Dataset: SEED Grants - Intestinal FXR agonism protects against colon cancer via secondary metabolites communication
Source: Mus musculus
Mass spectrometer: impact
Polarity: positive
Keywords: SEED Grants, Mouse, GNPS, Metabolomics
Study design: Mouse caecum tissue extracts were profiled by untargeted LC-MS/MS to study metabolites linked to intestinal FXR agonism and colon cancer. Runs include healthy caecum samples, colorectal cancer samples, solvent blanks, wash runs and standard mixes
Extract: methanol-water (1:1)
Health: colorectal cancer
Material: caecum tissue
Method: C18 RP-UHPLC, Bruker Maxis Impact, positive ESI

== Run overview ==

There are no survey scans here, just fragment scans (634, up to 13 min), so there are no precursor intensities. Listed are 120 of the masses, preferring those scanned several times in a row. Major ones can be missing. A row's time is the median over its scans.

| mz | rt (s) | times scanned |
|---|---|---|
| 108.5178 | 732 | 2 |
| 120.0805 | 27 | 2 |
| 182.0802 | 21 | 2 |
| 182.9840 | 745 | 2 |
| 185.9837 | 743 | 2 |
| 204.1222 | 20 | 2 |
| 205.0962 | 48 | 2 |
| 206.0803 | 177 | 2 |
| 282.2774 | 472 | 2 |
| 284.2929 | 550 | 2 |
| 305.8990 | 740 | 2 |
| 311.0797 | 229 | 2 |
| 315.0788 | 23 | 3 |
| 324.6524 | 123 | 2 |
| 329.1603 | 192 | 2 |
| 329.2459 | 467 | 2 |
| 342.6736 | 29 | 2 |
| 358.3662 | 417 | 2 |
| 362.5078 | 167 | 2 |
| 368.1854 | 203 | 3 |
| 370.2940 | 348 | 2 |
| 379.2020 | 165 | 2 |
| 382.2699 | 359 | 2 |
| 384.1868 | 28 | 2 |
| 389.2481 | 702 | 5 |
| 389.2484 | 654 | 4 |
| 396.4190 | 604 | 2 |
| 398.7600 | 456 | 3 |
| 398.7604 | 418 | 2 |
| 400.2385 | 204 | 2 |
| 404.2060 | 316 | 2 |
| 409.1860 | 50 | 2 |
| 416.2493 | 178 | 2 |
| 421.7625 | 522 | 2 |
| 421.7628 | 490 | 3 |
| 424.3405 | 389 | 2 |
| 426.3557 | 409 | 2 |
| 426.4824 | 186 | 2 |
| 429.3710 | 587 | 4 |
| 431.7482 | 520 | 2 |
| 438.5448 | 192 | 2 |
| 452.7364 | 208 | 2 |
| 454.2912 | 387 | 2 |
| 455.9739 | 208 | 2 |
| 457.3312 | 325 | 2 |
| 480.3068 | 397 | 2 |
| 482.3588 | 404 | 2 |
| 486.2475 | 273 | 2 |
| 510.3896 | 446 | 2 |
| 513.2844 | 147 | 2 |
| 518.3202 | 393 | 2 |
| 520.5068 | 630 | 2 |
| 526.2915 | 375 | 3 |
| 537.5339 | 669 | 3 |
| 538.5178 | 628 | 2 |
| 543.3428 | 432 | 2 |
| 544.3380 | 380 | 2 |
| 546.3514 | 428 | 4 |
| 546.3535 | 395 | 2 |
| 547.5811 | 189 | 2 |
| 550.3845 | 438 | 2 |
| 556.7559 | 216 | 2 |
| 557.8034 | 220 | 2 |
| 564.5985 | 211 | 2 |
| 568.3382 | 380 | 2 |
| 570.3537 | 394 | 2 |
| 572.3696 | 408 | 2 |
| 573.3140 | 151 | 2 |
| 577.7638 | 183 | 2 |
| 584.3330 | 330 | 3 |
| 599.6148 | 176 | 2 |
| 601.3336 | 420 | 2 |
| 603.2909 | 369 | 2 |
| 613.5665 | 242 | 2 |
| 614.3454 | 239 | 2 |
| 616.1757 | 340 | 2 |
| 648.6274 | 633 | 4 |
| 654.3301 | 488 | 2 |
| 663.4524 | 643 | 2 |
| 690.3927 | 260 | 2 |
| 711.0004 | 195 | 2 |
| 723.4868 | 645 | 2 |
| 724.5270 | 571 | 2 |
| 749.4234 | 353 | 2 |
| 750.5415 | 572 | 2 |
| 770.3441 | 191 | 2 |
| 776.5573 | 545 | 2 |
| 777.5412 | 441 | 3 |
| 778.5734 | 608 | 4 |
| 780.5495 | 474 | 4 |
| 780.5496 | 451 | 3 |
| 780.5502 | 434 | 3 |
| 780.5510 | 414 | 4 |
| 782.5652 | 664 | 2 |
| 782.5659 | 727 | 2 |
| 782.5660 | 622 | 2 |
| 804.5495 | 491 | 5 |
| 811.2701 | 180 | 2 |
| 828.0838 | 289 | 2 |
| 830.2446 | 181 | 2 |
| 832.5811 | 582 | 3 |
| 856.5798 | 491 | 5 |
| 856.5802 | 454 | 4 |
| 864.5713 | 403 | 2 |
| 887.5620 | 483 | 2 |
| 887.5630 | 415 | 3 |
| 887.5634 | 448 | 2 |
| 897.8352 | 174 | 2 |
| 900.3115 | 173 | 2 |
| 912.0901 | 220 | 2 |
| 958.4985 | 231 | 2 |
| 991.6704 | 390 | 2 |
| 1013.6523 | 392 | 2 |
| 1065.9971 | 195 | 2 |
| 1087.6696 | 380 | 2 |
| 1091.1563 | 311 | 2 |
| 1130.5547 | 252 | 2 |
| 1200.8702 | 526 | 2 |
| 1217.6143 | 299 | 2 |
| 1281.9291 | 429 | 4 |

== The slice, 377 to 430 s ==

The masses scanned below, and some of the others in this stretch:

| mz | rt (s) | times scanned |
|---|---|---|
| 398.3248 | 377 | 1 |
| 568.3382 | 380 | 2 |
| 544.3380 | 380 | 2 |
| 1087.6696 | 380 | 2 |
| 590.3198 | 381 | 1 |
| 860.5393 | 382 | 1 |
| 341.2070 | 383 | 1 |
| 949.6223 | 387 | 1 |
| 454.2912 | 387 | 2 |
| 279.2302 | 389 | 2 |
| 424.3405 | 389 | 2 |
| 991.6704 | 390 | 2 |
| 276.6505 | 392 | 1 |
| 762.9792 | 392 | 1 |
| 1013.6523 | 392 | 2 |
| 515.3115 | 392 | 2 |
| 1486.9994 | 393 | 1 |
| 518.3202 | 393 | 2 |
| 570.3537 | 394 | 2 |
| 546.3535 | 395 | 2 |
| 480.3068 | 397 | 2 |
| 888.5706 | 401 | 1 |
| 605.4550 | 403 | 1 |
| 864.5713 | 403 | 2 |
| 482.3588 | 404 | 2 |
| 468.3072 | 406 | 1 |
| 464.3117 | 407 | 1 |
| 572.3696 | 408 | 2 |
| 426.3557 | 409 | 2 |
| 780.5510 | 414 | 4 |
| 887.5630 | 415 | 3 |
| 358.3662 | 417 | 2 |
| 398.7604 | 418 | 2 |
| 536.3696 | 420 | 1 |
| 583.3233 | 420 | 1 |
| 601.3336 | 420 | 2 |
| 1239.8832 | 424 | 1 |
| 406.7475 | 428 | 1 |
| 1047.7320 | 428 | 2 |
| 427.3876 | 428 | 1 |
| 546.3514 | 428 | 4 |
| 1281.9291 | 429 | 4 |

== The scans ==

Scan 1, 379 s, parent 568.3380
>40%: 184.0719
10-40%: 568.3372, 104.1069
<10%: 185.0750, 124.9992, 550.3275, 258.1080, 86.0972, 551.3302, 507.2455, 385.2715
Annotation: lysophosphatidylcholine; LPC 22:6; C30H50NO7P; [M+H]+.
Fragment ions: 104.1069 C5H14NO+; 124.9992 C2H6O4P+; 184.0719 C5H15NO4P+; 550.3275 C30H49NO6P+ loss of H2O; 568.3372 C30H51NO7P+ precursor

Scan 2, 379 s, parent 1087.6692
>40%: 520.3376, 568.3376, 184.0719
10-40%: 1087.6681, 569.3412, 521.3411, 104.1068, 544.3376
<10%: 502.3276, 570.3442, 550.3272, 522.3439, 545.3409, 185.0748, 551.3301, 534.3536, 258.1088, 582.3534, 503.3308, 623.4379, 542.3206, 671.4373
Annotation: Composition C56H101N2O14P2+; not identified further. A better scan would help confirm this. Some main peaks are unassigned, so the spectrum may be mixed.

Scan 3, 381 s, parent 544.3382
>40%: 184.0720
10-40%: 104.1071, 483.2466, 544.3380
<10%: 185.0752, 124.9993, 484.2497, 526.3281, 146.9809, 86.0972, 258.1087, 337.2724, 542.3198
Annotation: Likely the lipid LPC 20:4 (C28H50NO7P, [M+H]+). Confidence 0.73.
Fragment ions: 104.1071 C5H14NO+; 124.9993 C2H6O4P+; 184.0720 C5H15NO4P+; 544.3380 C28H51NO7P+ precursor

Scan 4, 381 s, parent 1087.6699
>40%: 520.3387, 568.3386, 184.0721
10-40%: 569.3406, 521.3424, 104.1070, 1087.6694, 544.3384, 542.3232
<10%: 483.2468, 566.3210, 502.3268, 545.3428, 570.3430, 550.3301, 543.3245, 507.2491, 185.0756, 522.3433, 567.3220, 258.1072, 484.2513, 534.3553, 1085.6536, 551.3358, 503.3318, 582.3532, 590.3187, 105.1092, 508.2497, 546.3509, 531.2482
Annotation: Elutes with scan 3, and the two masses fit one molecule, C28H50NO7P, as [M+H]+ there and [2M+H]+ here. The ion is then C56H101N2O14P2+.

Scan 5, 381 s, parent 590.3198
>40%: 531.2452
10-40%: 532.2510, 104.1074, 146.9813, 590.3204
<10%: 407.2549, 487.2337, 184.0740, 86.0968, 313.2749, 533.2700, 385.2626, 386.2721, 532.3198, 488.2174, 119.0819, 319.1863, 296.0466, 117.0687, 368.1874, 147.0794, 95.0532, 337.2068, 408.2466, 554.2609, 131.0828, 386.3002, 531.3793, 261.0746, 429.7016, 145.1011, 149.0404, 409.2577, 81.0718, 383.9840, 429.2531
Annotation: Comes out with scan 1, and together they fit one molecule, C30H50NO7P, as [M+H]+ there and [M+Na]+ here. A weak lead: LPC 22:6, C30H50NO7P, [M+Na]+. Confidence 0.60.
Fragment ions: 86.0968 C5H12N+; 104.1074 C5H14NO+; 146.9813 C2H5NaO4P+; 531.2452 C27H41NaO7P+ loss of C3H9N; 590.3204 C30H50NNaO7P+ precursor

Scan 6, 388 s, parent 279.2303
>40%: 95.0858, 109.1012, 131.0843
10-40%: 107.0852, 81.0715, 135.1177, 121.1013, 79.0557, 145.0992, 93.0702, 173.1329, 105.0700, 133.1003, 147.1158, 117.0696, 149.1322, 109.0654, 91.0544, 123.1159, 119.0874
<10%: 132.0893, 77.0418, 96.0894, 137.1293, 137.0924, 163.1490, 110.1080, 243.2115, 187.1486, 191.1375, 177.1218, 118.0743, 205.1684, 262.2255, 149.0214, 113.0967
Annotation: Likely the lipid FA 18:3 (C18H30O2, [M+H]+). Confidence 0.79.
Fragment ions: 91.0544 C7H7+; 93.0702 C7H9+; 95.0858 C7H11+; 105.0700 C8H9+; 107.0852 C8H11+; 109.0654 C7H9O+; 109.1012 C8H13+; 117.0696 C9H9+; 121.1013 C9H13+; 123.1159 C9H15+; 131.0843 C10H11+; 133.1003 C10H13+; 147.1158 C11H15+; 149.1322 C11H17+

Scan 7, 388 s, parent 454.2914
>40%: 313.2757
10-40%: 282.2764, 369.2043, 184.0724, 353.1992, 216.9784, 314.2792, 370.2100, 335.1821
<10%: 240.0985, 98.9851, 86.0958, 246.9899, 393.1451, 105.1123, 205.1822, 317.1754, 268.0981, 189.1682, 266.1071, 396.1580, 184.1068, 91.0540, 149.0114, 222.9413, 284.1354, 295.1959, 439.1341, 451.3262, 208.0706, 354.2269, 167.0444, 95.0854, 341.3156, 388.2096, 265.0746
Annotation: Composition C21H45NO7P+; not identified further.

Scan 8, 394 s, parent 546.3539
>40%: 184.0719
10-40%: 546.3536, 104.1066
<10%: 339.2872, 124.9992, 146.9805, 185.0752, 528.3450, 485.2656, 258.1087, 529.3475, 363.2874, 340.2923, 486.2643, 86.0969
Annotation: Likely the lipid LPC 20:3 (C28H52NO7P, [M+H]+). Confidence 0.73.
Fragment ions: 104.1066 C5H14NO+; 124.9992 C2H6O4P+; 184.0719 C5H15NO4P+; 339.2872 C21H39O3+; 546.3536 C28H53NO7P+ precursor

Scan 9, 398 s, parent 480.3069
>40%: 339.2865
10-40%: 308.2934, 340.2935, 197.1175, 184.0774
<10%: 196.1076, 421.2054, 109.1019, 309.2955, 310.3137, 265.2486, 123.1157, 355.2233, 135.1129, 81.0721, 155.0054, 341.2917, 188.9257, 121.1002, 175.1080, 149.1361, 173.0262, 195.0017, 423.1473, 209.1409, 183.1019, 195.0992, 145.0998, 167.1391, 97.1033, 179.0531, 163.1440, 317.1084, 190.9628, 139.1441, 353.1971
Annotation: Composition C23H47NO7P+; not identified further. Confidence 0.98. Class: Glycerophospholipids. A better scan would help confirm this.
Fragment ions: 123.1157 C9H15+; 197.1175 C11H17O3+; 308.2934 C20H38NO+; 339.2865 C21H39O3+; 355.2233 C16H36O6P+

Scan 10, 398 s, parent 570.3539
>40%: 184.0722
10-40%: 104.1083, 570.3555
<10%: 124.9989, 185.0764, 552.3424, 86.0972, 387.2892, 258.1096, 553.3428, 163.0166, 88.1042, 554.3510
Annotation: Likely the lipid LPC 22:5 (C30H52NO7P, [M+H]+). Confidence 0.89.
Fragment ions: 124.9989 C2H6O4P+; 184.0722 C5H15NO4P+; 552.3424 C30H51NO6P+ loss of H2O; 570.3555 C30H53NO7P+ precursor

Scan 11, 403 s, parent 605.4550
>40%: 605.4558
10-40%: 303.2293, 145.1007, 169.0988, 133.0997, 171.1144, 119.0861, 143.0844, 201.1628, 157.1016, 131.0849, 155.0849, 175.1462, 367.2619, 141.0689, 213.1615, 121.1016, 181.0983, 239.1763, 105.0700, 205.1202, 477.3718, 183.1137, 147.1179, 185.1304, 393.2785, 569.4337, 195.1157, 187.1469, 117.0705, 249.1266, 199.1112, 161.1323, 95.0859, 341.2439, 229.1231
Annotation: Tentative composition C40H61O4+. Confidence 0.86. Class: Prenol lipids.
Fragment ions: 95.0859 C7H11+; 105.0700 C8H9+; 119.0861 C9H11+; 121.1016 C9H13+; 131.0849 C10H11+; 133.0997 C10H13+; 141.0689 C11H9+; 143.0844 C11H11+; 145.1007 C11H13+; 155.0849 C12H11+; 157.1016 C12H13+; 161.1323 C12H17+; 187.1469 C14H19+; 195.1157 C15H15+; 199.1112 C14H15O+; 201.1628 C15H21+; 249.1266 C18H17O+; 303.2293 C20H31O2+; 367.2619 C25H35O2+; 393.2785 C27H37O2+; 477.3718 C33H49O2+; 569.4337 C40H57O2+ loss of 2 H2O; 605.4558 C40H61O4+ precursor

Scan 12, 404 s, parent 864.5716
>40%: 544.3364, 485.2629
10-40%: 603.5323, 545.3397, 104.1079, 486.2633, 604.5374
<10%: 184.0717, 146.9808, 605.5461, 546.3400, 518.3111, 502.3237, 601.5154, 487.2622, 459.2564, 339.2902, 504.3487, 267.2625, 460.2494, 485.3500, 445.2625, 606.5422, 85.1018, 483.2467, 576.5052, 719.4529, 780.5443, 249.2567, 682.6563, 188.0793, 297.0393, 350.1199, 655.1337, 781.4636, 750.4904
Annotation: Tentative composition C48H83NO10P+. A better scan would help confirm this. Confidence 0.78.
Fragment ions: 184.0717 C5H15NO4P+; 485.2629 C25H42O7P+; 518.3111 C29H44NO7+; 544.3364 C28H51NO7P+; 603.5323 C39H71O4+; 605.5461 C39H73O4+

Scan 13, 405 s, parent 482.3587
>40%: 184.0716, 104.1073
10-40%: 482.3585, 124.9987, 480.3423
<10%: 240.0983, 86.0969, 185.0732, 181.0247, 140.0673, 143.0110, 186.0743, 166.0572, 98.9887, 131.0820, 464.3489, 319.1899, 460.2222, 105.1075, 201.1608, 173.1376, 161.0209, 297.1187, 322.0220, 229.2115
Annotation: Likely the lipid LPC O-16:0 (C24H52NO6P, [M+H]+).

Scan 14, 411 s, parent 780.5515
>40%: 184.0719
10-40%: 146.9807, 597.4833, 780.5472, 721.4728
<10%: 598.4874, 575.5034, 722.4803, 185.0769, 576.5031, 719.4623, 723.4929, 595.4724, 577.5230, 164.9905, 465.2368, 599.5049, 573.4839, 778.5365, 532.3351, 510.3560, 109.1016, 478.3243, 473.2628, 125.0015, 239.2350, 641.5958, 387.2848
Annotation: Tentative composition C42H80NNaO8P+. Confidence 0.62. Class: Glycerophospholipids.
Fragment ions: 146.9807 C2H5NaO4P+; 575.5034 C37H67O4+; 721.4728 C39H71NaO8P+ loss of C3H9N; 780.5472 C42H80NNaO8P+ precursor

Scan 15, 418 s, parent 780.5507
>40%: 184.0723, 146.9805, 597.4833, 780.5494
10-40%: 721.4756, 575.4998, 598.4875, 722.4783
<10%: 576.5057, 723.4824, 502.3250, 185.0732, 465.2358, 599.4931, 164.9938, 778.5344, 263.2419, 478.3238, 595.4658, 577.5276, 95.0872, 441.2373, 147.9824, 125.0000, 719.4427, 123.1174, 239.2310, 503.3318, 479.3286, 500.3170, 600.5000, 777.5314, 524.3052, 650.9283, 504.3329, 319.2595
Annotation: Tentative composition C42H80NNaO8P+. Confidence 0.62. Class: Glycerophospholipids.
Fragment ions: 146.9805 C2H5NaO4P+; 465.2358 C23H39NaO6P+; 721.4756 C39H71NaO8P+ loss of C3H9N; 780.5494 C42H80NNaO8P+ precursor

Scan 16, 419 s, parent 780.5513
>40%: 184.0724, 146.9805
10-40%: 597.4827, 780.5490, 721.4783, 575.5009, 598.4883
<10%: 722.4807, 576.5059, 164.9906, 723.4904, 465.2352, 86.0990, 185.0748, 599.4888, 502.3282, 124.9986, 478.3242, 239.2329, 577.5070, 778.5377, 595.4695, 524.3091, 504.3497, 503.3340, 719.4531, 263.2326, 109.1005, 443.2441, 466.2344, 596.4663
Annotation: Tentative composition C42H80NNaO8P+. Confidence 0.62. Class: Glycerophospholipids.
Fragment ions: 146.9805 C2H5NaO4P+; 721.4783 C39H71NaO8P+ loss of C3H9N; 780.5490 C42H80NNaO8P+ precursor

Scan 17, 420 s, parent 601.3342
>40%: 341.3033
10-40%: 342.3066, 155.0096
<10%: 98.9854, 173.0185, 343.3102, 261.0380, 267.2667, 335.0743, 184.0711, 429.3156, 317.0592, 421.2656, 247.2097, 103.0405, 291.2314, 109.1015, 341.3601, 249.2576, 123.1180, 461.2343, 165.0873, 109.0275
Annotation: Likely the lipid LPI 18:0 (C27H53O12P, [M+H]+). Confidence 0.78.
Fragment ions: 155.0096 C3H8O5P+; 341.3033 C21H41O3+

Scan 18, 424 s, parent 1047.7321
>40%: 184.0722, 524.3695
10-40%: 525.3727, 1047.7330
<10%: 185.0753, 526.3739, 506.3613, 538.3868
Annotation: Tentative composition C52H109N2O14P2+. Confidence 0.80. Class: Glycerophospholipids.
Fragment ions: 184.0722 C5H15NO4P+; 1047.7330 C52H109N2O14P2+ precursor

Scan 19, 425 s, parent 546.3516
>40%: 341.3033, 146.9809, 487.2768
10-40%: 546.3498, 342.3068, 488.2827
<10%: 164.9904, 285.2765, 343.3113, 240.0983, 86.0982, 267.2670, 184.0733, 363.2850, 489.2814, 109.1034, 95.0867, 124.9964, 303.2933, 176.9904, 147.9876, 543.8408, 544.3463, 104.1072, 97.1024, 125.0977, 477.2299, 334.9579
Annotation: Likely the lipid LPC 18:0 (C26H54NO7P, [M+Na]+). Confidence 0.76.
Fragment ions: 146.9809 C2H5NaO4P+; 285.2765 C18H37O2+; 341.3033 C21H41O3+; 487.2768 C23H45NaO7P+ loss of C3H9N

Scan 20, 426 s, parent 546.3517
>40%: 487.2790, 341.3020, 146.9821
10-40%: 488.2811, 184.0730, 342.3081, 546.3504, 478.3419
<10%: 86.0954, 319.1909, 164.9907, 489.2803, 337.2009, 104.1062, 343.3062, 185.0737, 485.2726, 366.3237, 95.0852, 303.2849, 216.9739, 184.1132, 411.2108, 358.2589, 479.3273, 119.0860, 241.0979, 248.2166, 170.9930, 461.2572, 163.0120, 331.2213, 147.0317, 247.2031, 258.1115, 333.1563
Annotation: A weak lead: LPC 18:0, C26H54NO7P, [M+Na]+. Confidence 0.51.
Fragment ions: 86.0954 C5H12N+; 104.1062 C5H14NO+; 146.9821 C2H5NaO4P+; 341.3020 C21H41O3+; 487.2790 C23H45NaO7P+ loss of C3H9N; 546.3504 C26H54NNaO7P+ precursor

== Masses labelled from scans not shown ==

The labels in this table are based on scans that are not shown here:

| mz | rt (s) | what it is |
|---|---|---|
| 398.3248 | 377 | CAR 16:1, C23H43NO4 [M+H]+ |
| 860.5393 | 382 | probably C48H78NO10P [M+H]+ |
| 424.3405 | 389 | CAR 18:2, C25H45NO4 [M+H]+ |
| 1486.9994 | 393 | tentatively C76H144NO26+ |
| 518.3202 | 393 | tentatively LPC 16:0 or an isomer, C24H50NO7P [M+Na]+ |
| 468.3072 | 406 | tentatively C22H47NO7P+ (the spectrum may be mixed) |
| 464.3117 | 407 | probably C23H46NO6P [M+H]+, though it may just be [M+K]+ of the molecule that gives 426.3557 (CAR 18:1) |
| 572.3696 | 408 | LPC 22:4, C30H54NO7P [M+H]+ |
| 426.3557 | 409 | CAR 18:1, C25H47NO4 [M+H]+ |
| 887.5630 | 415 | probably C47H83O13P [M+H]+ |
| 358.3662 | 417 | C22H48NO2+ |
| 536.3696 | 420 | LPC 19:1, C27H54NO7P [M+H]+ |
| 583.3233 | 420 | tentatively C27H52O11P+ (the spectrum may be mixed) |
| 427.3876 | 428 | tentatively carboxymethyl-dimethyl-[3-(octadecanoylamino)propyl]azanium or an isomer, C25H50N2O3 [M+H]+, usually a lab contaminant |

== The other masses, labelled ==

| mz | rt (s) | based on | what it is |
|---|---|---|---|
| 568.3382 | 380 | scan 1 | LPC 22:6, C30H50NO7P [M+H]+ |
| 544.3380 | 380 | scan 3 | likely LPC 20:4, C28H50NO7P [M+H]+ |
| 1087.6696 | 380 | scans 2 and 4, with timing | probably [2M+H]+ of the molecule that gives 544.3380 (likely LPC 20:4) |
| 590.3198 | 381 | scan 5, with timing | probably [M+Na]+ of the molecule that gives 568.3382 (LPC 22:6) |
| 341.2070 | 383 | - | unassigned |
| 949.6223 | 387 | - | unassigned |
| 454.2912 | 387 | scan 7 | probably C21H45NO7P+ |
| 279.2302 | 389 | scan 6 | likely FA 18:3, C18H30O2 [M+H]+ |
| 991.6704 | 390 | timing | probably [2M+H]+ of the molecule that gives 518.3202 (tentatively LPC 16:0 or an isomer) |
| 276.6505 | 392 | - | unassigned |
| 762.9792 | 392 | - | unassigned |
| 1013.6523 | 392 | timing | probably [2M+Na]+ of the molecule that gives 518.3202 (tentatively LPC 16:0 or an isomer) |
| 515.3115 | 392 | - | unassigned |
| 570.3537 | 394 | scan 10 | likely LPC 22:5, C30H52NO7P [M+H]+ |
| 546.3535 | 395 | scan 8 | likely LPC 20:3, C28H52NO7P [M+H]+ |
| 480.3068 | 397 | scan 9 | probably C23H47NO7P+ |
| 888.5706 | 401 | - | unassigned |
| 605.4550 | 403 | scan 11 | tentatively C40H61O4+ |
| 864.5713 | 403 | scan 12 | tentatively C48H83NO10P+ |
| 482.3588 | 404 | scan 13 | likely LPC O-16:0, C24H52NO6P [M+H]+ |
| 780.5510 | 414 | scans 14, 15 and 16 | tentatively C42H80NNaO8P+ |
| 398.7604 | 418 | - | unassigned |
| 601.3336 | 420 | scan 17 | likely LPI 18:0, C27H53O12P [M+H]+ |
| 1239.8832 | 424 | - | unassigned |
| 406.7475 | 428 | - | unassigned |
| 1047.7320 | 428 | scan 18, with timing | probably [2M+H]+ of the molecule that gives 546.3514 (likely LPC 18:0) |
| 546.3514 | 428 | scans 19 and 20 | likely LPC 18:0, C26H54NO7P [M+Na]+ |
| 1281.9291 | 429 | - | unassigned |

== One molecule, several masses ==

- At 380 s, 2 masses probably come from one molecule, LPC 22:6 (C30H50NO7P): 568.3382 [M+H]+ and 590.3198 [M+Na]+.
- At 380 s, 2 masses probably come from one molecule, likely LPC 20:4 (C28H50NO7P): 544.3380 [M+H]+ and 1087.6696 [2M+H]+.
- At 393 s, 3 masses probably come from one molecule, tentatively LPC 16:0 or an isomer (C24H50NO7P): 518.3202 [M+Na]+, 991.6704 [2M+H]+ and 1013.6523 [2M+Na]+.
- At 428 s, 2 masses probably come from one molecule, likely LPC 18:0 (C26H54NO7P): 546.3514 [M+Na]+ and 1047.7320 [2M+H]+.